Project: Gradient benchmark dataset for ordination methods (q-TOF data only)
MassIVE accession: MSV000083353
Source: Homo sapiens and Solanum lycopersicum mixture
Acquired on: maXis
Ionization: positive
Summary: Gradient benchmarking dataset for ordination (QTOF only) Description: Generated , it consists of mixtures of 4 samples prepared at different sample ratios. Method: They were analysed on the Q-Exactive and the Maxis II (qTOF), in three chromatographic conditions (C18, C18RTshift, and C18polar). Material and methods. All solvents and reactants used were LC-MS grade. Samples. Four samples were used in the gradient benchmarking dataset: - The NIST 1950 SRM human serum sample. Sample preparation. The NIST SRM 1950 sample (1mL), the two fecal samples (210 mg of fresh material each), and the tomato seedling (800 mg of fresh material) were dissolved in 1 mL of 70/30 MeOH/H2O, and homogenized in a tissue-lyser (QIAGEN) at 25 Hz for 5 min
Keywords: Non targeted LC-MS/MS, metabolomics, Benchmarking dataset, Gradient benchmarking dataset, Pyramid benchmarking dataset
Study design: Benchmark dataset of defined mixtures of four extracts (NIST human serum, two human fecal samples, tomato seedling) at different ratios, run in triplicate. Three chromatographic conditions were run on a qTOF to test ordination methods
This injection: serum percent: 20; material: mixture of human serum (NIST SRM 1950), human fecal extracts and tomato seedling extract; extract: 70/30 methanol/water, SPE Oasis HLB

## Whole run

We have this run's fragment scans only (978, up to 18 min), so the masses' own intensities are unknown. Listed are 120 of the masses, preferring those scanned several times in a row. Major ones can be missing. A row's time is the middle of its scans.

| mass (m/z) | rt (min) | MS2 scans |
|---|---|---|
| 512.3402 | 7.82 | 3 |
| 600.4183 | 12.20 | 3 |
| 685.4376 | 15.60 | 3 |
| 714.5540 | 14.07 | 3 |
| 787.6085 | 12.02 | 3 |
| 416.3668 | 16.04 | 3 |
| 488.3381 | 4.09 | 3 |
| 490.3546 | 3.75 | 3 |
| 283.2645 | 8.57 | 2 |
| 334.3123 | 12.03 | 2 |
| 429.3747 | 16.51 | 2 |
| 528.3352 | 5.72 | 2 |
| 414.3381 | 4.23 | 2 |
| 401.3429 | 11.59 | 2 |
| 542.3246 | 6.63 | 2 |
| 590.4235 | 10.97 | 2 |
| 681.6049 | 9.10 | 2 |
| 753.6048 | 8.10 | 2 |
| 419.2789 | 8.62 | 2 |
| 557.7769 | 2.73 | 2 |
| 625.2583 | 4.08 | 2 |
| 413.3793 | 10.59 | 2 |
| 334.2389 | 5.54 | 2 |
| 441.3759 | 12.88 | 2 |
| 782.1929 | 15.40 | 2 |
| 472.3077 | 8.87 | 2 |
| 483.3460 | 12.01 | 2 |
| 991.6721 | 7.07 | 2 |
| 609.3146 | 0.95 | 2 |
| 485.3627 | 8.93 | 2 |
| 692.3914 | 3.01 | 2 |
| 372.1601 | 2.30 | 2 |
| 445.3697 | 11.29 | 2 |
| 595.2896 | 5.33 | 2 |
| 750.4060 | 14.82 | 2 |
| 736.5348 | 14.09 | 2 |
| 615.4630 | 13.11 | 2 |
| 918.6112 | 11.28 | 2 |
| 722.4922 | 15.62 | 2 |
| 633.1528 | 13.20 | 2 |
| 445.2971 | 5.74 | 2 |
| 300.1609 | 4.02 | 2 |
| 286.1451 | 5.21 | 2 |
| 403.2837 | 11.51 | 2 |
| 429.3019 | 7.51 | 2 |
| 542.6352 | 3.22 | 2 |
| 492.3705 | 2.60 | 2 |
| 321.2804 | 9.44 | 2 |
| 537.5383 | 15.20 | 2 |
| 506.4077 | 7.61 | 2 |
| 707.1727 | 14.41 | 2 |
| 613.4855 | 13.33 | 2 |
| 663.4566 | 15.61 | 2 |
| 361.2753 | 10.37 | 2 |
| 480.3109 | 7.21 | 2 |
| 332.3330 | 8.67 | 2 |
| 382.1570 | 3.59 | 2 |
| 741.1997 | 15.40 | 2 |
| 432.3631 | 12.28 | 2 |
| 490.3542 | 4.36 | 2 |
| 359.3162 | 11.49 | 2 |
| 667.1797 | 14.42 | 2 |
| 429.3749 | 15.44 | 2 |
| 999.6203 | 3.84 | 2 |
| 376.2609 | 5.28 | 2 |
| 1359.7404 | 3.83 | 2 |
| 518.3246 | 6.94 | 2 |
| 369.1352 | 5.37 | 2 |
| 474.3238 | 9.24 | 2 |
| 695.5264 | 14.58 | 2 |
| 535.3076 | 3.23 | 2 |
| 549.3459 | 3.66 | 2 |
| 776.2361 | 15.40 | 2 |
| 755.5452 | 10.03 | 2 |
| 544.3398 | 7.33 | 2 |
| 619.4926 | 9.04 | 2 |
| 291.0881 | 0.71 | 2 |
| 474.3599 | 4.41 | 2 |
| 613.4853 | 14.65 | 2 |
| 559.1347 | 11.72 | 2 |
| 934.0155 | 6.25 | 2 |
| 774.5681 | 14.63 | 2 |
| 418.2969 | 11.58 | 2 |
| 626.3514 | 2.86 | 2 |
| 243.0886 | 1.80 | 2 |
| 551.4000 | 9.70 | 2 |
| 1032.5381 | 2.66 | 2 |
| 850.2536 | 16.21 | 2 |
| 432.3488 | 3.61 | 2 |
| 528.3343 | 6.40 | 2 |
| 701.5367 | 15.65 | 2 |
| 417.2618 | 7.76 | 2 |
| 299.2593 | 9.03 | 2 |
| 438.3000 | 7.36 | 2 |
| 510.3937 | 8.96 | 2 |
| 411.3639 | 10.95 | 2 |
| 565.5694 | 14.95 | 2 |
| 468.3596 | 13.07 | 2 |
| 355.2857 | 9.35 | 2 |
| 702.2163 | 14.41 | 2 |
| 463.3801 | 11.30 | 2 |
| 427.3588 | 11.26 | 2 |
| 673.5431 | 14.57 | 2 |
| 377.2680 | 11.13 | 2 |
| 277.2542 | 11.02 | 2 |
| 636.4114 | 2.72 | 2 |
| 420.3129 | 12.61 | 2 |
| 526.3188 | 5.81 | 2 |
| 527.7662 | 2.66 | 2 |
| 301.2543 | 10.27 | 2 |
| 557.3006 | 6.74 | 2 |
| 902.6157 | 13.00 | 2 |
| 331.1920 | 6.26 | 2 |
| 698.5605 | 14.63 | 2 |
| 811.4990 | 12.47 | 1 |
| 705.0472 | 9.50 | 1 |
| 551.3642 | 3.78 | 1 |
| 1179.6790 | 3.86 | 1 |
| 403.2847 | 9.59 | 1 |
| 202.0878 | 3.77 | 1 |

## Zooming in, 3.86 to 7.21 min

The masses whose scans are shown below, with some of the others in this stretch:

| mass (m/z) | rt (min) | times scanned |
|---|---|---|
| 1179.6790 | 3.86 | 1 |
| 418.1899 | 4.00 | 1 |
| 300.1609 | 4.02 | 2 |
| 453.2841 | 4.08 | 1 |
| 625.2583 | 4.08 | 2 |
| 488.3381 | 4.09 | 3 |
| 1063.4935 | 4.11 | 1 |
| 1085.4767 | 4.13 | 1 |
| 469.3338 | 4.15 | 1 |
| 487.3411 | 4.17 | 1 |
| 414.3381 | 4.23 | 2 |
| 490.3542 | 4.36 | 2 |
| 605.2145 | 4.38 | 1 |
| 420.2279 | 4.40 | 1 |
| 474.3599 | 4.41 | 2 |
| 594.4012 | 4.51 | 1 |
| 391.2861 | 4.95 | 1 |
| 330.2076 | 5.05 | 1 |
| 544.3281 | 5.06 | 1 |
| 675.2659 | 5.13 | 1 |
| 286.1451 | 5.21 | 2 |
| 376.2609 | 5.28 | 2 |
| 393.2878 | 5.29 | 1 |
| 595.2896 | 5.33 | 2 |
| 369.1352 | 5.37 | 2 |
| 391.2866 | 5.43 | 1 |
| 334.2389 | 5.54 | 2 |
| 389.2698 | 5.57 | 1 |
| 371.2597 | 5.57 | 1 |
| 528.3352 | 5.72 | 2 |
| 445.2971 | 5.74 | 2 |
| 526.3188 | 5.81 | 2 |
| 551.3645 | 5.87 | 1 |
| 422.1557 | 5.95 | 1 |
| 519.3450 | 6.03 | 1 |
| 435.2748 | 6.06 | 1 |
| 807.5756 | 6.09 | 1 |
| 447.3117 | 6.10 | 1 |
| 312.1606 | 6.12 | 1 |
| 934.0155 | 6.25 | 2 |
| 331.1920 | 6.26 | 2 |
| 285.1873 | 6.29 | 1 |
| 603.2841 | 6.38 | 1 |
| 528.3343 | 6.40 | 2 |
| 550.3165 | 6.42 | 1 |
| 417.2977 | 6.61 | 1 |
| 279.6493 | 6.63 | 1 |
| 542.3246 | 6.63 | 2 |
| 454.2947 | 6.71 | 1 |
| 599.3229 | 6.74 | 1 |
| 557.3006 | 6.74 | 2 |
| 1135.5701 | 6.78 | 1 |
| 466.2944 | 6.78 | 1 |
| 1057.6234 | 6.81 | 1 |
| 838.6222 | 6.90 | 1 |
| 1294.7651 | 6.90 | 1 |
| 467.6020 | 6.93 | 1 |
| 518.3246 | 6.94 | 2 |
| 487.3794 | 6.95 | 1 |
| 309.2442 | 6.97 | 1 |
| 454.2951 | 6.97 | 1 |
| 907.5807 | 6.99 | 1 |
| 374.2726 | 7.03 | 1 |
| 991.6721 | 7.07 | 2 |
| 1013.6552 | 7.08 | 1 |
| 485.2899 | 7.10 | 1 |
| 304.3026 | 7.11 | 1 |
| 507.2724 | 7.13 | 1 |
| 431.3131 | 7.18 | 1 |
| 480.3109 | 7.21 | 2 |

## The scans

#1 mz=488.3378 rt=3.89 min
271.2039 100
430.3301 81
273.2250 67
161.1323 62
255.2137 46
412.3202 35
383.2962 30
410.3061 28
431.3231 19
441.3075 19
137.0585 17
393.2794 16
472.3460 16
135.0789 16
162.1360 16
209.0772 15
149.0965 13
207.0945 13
Tentative composition C29H46NO5+. This scan alone may not settle the call.

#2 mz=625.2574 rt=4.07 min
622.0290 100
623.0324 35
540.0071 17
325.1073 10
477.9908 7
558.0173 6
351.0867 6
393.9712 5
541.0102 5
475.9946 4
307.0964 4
Composition C36H37N2O8+; not identified further. Some main peaks are unassigned, so the spectrum may be mixed.

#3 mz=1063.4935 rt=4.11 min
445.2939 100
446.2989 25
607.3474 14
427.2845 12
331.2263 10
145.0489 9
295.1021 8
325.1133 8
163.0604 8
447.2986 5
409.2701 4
Ion C50H79O24+, likely [M+H]+ of C50H78O24; structure open. (p = 0.97). Likely class: Steroids and steroid derivatives.
Annotated peaks: 145.0489 = C6H9O4+; 163.0604 = C6H11O5+; 295.1021 = C11H19O9+; 325.1133 = C12H21O10+; 331.2263 = C21H31O3+; 427.2845 = C27H39O4+; 445.2939 = C27H41O5+; 607.3474 = C33H51O10+

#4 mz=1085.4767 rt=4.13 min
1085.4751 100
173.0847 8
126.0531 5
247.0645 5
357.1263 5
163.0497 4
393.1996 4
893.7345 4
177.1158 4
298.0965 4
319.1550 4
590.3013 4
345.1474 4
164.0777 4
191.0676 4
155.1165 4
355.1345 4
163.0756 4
Comes out with scan 3, and together they fit one molecule, C50H78O24, as [M+H]+ there and [M+Na]+ here. That would make the ion C50H78NaO24+.

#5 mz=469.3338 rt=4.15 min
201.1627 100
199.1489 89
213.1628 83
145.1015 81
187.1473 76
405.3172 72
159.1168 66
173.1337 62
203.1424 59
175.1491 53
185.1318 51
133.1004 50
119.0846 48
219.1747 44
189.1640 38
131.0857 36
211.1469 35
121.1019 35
Composition C30H45O4+; not identified further. (p = 1.00). Likely class: Prenol lipids.
Chance of each structure for C30H46O5 [M+H-H2O]+: Quillaic acid, CC1(C)CCC2(C(=O)O)C(O)CC3(C)C(=CCC4C5(C)CCC(O)C(C)(C=O)C5CCC43C)C2C1 0.11; other 0.89
Annotated peaks: 121.1019 = C9H13+; 131.0857 = C10H11+; 145.1015 = C11H13+; 159.1168 = C12H15+; 173.1337 = C13H17+; 175.1491 = C13H19+; 185.1318 = C14H17+; 189.1640 = C14H21+; 199.1489 = C15H19+; 203.1424 = C14H19O+; 219.1747 = C15H23O+; 405.3172 = C29H41O+

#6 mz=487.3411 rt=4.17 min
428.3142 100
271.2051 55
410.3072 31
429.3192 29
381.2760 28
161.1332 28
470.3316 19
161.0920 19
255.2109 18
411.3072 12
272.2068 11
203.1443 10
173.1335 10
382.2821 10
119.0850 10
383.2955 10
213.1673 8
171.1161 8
Small ions: 173.1335 C13H17+, 161.1332 C12H17+, 161.0920 C6H13N2O3+, 119.0850 C9H11+. No formula scored well. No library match.

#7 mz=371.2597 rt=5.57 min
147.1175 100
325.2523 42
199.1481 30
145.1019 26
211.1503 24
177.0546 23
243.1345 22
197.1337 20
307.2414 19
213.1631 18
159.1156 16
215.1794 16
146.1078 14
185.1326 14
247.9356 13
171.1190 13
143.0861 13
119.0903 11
Composition C24H35O3+; not identified further. (p = 1.00).
Annotated peaks: 143.0861 = C11H11+; 145.1019 = C11H13+; 147.1175 = C11H15+; 177.0546 = C10H9O3+; 185.1326 = C14H17+; 197.1337 = C15H17+; 199.1481 = C15H19+; 213.1631 = C16H21+; 215.1794 = C16H23+; 307.2414 = C23H31+; 325.2523 = C23H33O+

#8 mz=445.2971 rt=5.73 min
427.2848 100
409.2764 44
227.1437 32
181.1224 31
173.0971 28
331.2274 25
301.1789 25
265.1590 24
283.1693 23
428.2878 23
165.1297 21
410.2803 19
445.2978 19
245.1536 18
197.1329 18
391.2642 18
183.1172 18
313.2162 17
Composition C27H41O5+; not identified further. (p = 1.00).
Annotated peaks: 173.0971 = C12H13O+; 181.1224 = C11H17O2+; 183.1172 = C14H15+; 197.1329 = C15H17+; 227.1437 = C16H19O+; 245.1536 = C16H21O2+; 283.1693 = C19H23O2+; 301.1789 = C19H25O3+; 313.2162 = C21H29O2+; 331.2274 = C21H31O3+; 391.2642 = C27H35O2+; 409.2764 = C27H37O3+; 427.2848 = C27H39O4+; 445.2978 = precursor

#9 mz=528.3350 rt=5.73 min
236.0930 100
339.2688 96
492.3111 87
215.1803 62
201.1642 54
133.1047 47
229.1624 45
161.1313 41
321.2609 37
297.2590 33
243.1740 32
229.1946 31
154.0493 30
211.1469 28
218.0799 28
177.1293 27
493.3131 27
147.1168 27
Ion C31H46NO6+, likely [M+H]+ of C31H45NO6; structure open. (p = 0.95). Likely class: Steroids and steroid derivatives.
Chance of each structure for C31H45NO6 [M+H]+: CC(CCC(=O)Nc1ccc(O)c(C(=O)O)c1)C1CCC2C3CCC4CC(O)CCC4(C)C3CC(O)C12C (in silico) 0.18; CC(CCC(=O)Nc1ccc(O)c(C(=O)O)c1)C1CCC2C3C(O)CC4CC(O)CCC4(C)C3CCC12C 0.06; other 0.76
Annotated peaks: 147.1168 = C11H15+; 154.0493 = C7H8NO3+; 201.1642 = C15H21+; 215.1803 = C16H23+; 229.1946 = C17H25+; 236.0930 = C12H14NO4+; 243.1740 = C17H23O+; 297.2590 = C22H33+; 339.2688 = C24H35O+; 492.3111 = C31H42NO4+

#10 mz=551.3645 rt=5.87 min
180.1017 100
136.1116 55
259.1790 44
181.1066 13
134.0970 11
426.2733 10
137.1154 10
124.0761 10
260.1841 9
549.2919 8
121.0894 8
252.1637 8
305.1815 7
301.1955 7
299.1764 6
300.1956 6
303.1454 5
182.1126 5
Small ions: 136.1116 C9H14N+, 134.0970 C9H12N+, 124.0761 C7H10NO+. No formula scored well. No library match.

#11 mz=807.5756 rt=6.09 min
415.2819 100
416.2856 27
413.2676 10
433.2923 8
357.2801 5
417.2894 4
Composition C48H80NaO8+; not identified further. (p = 1.00). Likely class: Steroids and steroid derivatives.
Annotated peaks: 357.2801 = C24H37O2+; 415.2819 = C24H40NaO4+; 433.2923 = C24H42NaO5+

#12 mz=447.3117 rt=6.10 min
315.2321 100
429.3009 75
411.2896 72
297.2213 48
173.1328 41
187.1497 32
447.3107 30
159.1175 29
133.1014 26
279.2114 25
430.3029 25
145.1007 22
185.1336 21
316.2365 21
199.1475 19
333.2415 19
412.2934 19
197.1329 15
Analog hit: Hecogenin | CC1CCC2(OC1)OC1CC3C4CCC5CC(O)CCC5(C)C4CC(=O)C3(C)C1C2C | [M+H]+ | delta +15.9949 | +O. (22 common, 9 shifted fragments) So [M+H]+ of C27H42O5. The link is tentative.
Annotated peaks: 133.1014 = C10H13+; 145.1007 = C11H13+; 159.1175 = C12H15+; 173.1328 = C13H17+; 185.1336 = C14H17+; 197.1329 = C15H17+; 199.1475 = C15H19+; 297.2213 = C21H29O+; 315.2321 = C21H31O2+; 333.2415 = C21H33O3+; 411.2896 = C27H39O3+; 429.3009 = C27H41O4+; 447.3107 = precursor

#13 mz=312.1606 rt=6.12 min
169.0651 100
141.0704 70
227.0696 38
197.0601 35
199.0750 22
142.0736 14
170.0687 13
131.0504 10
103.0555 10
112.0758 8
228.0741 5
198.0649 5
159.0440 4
Composition C19H22NO3+; not identified further. (p = 1.00). Likely class: Benzodioxoles.
Annotated peaks: 112.0758 = C6H10NO+; 141.0704 = C11H9+; 159.0440 = C10H7O2+; 169.0651 = C12H9O+; 197.0601 = C13H9O2+; 199.0750 = C13H11O2+; 227.0696 = C14H11O3+

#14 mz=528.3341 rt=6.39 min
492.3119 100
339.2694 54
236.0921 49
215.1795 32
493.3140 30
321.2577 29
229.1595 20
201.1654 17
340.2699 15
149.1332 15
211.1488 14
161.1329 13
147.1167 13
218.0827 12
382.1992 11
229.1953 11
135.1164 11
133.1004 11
Ion C31H46NO6+, likely [M+H]+ of C31H45NO6; structure open. (p = 0.98). Likely class: Steroids and steroid derivatives.
Chance of each structure for C31H45NO6 [M+H]+: CC(CCC(=O)Nc1ccc(O)c(C(=O)O)c1)C1CCC2C3CCC4CC(O)CCC4(C)C3CC(O)C12C (in silico) 0.18; CC(CCC(=O)Nc1ccc(O)c(C(=O)O)c1)C1CCC2C3C(O)CC4CC(O)CCC4(C)C3CCC12C 0.06; other 0.76
Annotated peaks: 135.1164 = C10H15+; 147.1167 = C11H15+; 149.1332 = C11H17+; 161.1329 = C12H17+; 211.1488 = C16H19+; 215.1795 = C16H23+; 218.0827 = C12H12NO3+; 229.1595 = C16H21O+; 229.1953 = C17H25+; 236.0921 = C12H14NO4+; 321.2577 = C24H33+; 339.2694 = C24H35O+; 492.3119 = C31H42NO4+

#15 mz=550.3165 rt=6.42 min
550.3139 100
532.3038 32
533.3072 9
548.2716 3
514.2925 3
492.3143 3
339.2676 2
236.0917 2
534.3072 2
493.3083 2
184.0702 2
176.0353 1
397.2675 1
Comes out with scan 14, and together they fit one molecule, C31H45NO6, as [M+H]+ there and [M+Na]+ here. That would make the ion C31H45NNaO6+.
Chance of each structure for C31H45NO6 [M+Na]+: CC(CCC(=O)Nc1ccc(O)c(C(=O)O)c1)C1CCC2C3C(O)CC4CC(O)CCC4(C)C3CCC12C 0.11; CC(CCC(=O)Nc1ccc(O)c(C(=O)O)c1)C1CCC2C3CCC4CC(O)CCC4(C)C3CC(O)C12C (in silico) 0.11; CC(CCC(=O)c1ccc(O)c(C(=O)O)c1N)C1CCC2C3C(O)CC4CC(O)CCC4(C)C3CCC12C 0.03; other 0.75
Annotated peaks: 176.0353 = C9H6NO3+; 236.0917 = C12H14NO4+; 492.3143 = C31H42NO4+; 532.3038 = C31H43NNaO5+; 550.3139 = precursor

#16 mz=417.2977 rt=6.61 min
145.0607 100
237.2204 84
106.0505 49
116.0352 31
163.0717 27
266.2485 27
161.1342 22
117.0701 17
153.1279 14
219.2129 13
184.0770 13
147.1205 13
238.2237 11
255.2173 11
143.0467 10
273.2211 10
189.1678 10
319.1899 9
Tentative composition C21H41N2O6+. (p = 0.79).
Annotated peaks: 106.0505 = C3H8NO3+; 116.0352 = C4H6NO3+; 117.0701 = C9H9+; 145.0607 = C5H9N2O3+; 153.1279 = C10H17O+; 163.0717 = C5H11N2O4+; 184.0770 = C12H10NO+; 237.2204 = C16H29O+; 266.2485 = C17H32NO+; 273.2211 = C19H29O+

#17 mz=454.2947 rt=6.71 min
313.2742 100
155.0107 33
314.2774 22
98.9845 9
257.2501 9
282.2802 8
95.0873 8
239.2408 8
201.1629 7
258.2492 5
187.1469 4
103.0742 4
LPE 16:0, C21H44NO7P, [M+H]+; lysophosphatidylethanolamine by its class-specific fragments.
Annotated peaks: 98.9845 = H4O4P+; 155.0107 = C3H8O5P+; 282.2802 = C18H36NO+; 313.2742 = C19H37O3+

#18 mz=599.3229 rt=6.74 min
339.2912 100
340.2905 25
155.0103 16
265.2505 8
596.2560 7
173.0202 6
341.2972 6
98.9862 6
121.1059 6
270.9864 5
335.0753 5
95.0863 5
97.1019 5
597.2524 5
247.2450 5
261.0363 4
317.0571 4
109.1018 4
Ion C27H52O12P+, likely [M+H]+ of C27H51O12P; structure open. (p = 0.95). Likely class: Glycerophospholipids.
Annotated peaks: 95.0863 = C7H11+; 97.1019 = C7H13+; 109.1018 = C8H13+; 155.0103 = C3H8O5P+; 261.0363 = C6H14O9P+; 317.0571 = C16H14O5P+; 335.0753 = C9H20O11P+; 339.2912 = C21H39O3+

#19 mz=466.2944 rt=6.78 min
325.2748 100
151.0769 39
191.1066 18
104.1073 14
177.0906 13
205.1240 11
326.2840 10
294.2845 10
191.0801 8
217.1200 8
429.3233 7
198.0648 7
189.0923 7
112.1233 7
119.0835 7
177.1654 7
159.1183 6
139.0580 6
Level 3: LPE 17:1 | C22H44NO7P | [M+H]+.
Annotated peaks: 177.0906 = C11H13O2+; 189.0923 = C12H13O2+; 191.1066 = C12H15O2+; 325.2748 = C20H37O3+

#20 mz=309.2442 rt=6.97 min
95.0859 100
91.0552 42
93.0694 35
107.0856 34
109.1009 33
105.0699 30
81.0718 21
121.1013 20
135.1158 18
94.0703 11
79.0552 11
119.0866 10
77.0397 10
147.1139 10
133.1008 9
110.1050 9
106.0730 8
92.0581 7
Composition C19H33O3+; not identified further. (p = 0.99).
Annotated peaks: 79.0552 = C6H7+; 91.0552 = C7H7+; 93.0694 = C7H9+; 95.0859 = C7H11+; 105.0699 = C8H9+; 107.0856 = C8H11+; 109.1009 = C8H13+; 119.0866 = C9H11+; 121.1013 = C9H13+; 133.1008 = C10H13+

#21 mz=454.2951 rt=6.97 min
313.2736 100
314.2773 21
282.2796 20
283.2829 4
[M+H]+ of LPE 16:0, C21H44NO7P (rule-based lipid annotation).
Annotated peaks: 282.2796 = C18H36NO+; 313.2736 = C19H37O3+

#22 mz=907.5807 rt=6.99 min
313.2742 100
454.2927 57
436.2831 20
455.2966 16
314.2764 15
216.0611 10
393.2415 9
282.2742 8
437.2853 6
Elutes with scan 21, and together they fit one molecule, C21H44NO7P, as [M+H]+ there and [2M+H]+ here. So this ion is probably C42H89N2O14P2+.
Annotated peaks: 313.2742 = C19H37O3+; 454.2927 = C21H45NO7P+

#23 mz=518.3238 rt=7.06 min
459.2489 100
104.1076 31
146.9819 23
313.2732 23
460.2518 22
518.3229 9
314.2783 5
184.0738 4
Level 3: C24H50NO7P | [M+Na]+ | LPC 16:0 or isomer. Belongs to lysophosphatidylcholine.
Annotated peaks: 104.1076 = C5H14NO+; 146.9819 = C2H5NaO4P+; 313.2732 = C19H37O3+; 459.2489 = C21H41NaO7P+; 518.3229 = precursor

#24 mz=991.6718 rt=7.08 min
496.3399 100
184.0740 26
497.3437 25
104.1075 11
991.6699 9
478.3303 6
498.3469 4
Composition C48H101N2O14P2+; not identified further. (p = 0.98). Likely class: Glycerophospholipids.
Annotated peaks: 104.1075 = C5H14NO+; 184.0740 = C5H15NO4P+; 496.3399 = C24H51NO7P+; 991.6699 = precursor

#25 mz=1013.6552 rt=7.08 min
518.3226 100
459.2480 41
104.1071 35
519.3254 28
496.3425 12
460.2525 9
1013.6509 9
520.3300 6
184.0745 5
Composition C48H100N2NaO14P2+; not identified further. (p = 0.99). Likely class: Glycerophospholipids.
Annotated peaks: 104.1071 = C5H14NO+; 1013.6509 = precursor

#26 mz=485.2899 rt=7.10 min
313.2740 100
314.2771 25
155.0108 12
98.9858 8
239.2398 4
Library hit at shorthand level: LPG 16:0 | C22H45O9P | [M+H]+. Belongs to lysophosphatidylglycerol.
Annotated peaks: 155.0108 = C3H8O5P+; 313.2740 = C19H37O3+

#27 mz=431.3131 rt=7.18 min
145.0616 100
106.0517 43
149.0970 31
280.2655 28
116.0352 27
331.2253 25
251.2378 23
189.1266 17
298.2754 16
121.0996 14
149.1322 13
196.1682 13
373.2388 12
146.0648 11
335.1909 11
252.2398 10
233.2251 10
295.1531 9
Ion C22H43N2O6+, likely [M+H]+ of C22H42N2O6; structure open. (p = 0.95). Likely class: Carboxylic acids and derivatives.
Annotated peaks: 116.0352 = C4H6NO3+; 145.0616 = C5H9N2O3+; 149.0970 = C10H13O+; 149.1322 = C11H17+; 251.2378 = C17H31O+; 280.2655 = C18H34NO+; 298.2754 = C18H36NO2+

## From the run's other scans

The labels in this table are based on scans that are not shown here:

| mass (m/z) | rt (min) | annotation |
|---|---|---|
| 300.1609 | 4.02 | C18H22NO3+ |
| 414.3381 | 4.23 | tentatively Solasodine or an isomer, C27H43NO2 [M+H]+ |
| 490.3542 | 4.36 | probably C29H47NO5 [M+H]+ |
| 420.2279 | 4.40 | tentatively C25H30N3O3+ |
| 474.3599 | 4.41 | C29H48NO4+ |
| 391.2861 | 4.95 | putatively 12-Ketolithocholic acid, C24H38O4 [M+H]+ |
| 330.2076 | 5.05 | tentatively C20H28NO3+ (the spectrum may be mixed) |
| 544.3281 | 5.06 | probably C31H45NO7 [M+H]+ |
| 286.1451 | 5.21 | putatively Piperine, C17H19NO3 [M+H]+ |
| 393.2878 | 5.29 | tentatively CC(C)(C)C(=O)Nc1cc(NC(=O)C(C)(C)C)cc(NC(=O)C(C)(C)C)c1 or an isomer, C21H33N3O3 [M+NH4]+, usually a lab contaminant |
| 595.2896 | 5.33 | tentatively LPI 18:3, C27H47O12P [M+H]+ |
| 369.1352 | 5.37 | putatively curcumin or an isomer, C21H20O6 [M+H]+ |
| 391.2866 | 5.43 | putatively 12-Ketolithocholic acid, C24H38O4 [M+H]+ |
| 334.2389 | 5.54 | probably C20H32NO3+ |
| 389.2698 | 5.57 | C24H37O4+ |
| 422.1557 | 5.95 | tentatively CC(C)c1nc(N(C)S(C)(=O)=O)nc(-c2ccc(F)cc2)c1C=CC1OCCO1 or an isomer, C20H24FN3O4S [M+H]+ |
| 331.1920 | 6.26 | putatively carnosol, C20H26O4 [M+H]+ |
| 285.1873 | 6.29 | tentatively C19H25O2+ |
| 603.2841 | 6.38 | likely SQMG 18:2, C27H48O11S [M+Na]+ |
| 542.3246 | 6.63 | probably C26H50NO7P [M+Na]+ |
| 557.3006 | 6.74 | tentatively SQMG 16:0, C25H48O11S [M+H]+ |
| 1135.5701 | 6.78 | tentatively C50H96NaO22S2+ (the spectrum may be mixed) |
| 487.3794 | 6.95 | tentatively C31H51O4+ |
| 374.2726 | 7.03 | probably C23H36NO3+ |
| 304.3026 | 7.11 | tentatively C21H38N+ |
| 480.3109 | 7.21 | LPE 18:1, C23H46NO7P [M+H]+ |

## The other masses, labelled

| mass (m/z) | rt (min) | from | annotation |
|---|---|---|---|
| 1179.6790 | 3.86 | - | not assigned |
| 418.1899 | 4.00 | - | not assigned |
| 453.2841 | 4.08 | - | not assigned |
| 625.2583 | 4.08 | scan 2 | probably C36H37N2O8+ (the spectrum may be mixed) |
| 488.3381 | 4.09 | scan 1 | tentatively C29H46NO5+ |
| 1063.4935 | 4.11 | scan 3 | probably C50H78O24 [M+H]+ |
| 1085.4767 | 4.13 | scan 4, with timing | probably [M+Na]+ of the molecule that gives 1063.4935 (C50H78O24) |
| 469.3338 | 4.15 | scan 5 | C30H45O4+ |
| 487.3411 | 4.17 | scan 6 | not assigned |
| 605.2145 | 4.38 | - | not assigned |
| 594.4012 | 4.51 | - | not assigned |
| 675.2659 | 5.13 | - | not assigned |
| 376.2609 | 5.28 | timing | probably [M+H]+ of the molecule that gives 393.2878 (C21H33N3O3), usually a lab contaminant |
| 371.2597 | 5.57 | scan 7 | C24H35O3+ |
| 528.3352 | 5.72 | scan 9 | probably C31H45NO6 [M+H]+ |
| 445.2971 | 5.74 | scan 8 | C27H41O5+ |
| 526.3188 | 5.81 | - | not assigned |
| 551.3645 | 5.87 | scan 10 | not assigned |
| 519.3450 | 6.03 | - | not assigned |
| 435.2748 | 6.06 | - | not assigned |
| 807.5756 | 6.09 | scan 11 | C48H80NaO8+ |
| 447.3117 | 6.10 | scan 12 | probably C27H42O5 [M+H]+ |
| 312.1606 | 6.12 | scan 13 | C19H22NO3+ |
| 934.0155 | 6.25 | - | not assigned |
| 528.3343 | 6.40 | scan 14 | probably C31H45NO6 [M+H]+ |
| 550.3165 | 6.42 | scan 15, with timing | probably [M+Na]+ of the molecule that gives 528.3343 (C31H45NO6) |
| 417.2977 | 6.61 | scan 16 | tentatively C21H41N2O6+ |
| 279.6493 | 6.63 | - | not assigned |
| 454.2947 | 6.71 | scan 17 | LPE 16:0, C21H44NO7P [M+H]+ |
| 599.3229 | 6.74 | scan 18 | probably C27H51O12P [M+H]+ |
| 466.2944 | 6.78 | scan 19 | LPE 17:1, C22H44NO7P [M+H]+ |
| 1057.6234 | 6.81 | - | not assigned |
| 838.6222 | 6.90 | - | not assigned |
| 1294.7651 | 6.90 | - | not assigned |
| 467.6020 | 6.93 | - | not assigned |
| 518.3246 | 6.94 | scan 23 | tentatively LPC 16:0 or an isomer, C24H50NO7P [M+Na]+ |
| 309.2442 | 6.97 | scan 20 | C19H33O3+ |
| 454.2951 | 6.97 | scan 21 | LPE 16:0, C21H44NO7P [M+H]+ |
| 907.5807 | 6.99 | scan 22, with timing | probably [2M+H]+ of the molecule that gives 454.2951 (LPE 16:0) |
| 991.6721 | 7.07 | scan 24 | C48H101N2O14P2+ |
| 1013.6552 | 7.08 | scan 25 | C48H100N2NaO14P2+ |
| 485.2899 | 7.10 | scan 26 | putatively LPG 16:0, C22H45O9P [M+H]+ |
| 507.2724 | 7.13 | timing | probably [M+Na]+ of the molecule that gives 485.2899 (putatively LPG 16:0) |
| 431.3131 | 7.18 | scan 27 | probably C22H42N2O6 [M+H]+ |

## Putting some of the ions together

- At 4.11 min, 2 masses probably come from one molecule, C50H78O24: 1063.4935 [M+H]+ and 1085.4767 [M+Na]+.
- At 5.29 min, 2 masses probably come from one molecule, tentatively CC(C)(C)C(=O)Nc1cc(NC(=O)C(C)(C)C)cc(NC(=O)C(C)(C)C)c1 or an isomer (C21H33N3O3), usually a lab contaminant: 393.2878 [M+NH4]+ and 376.2609 [M+H]+.
- At 6.40 min, 2 masses probably come from one molecule, C31H45NO6: 528.3343 [M+H]+ and 550.3165 [M+Na]+.
- At 6.97 min, 2 masses probably come from one molecule, LPE 16:0 (C21H44NO7P): 454.2951 [M+H]+ and 907.5807 [2M+H]+.
- At 7.10 min, 2 masses probably come from one molecule, putatively LPG 16:0 (C22H45O9P): 485.2899 [M+H]+ and 507.2724 [M+Na]+.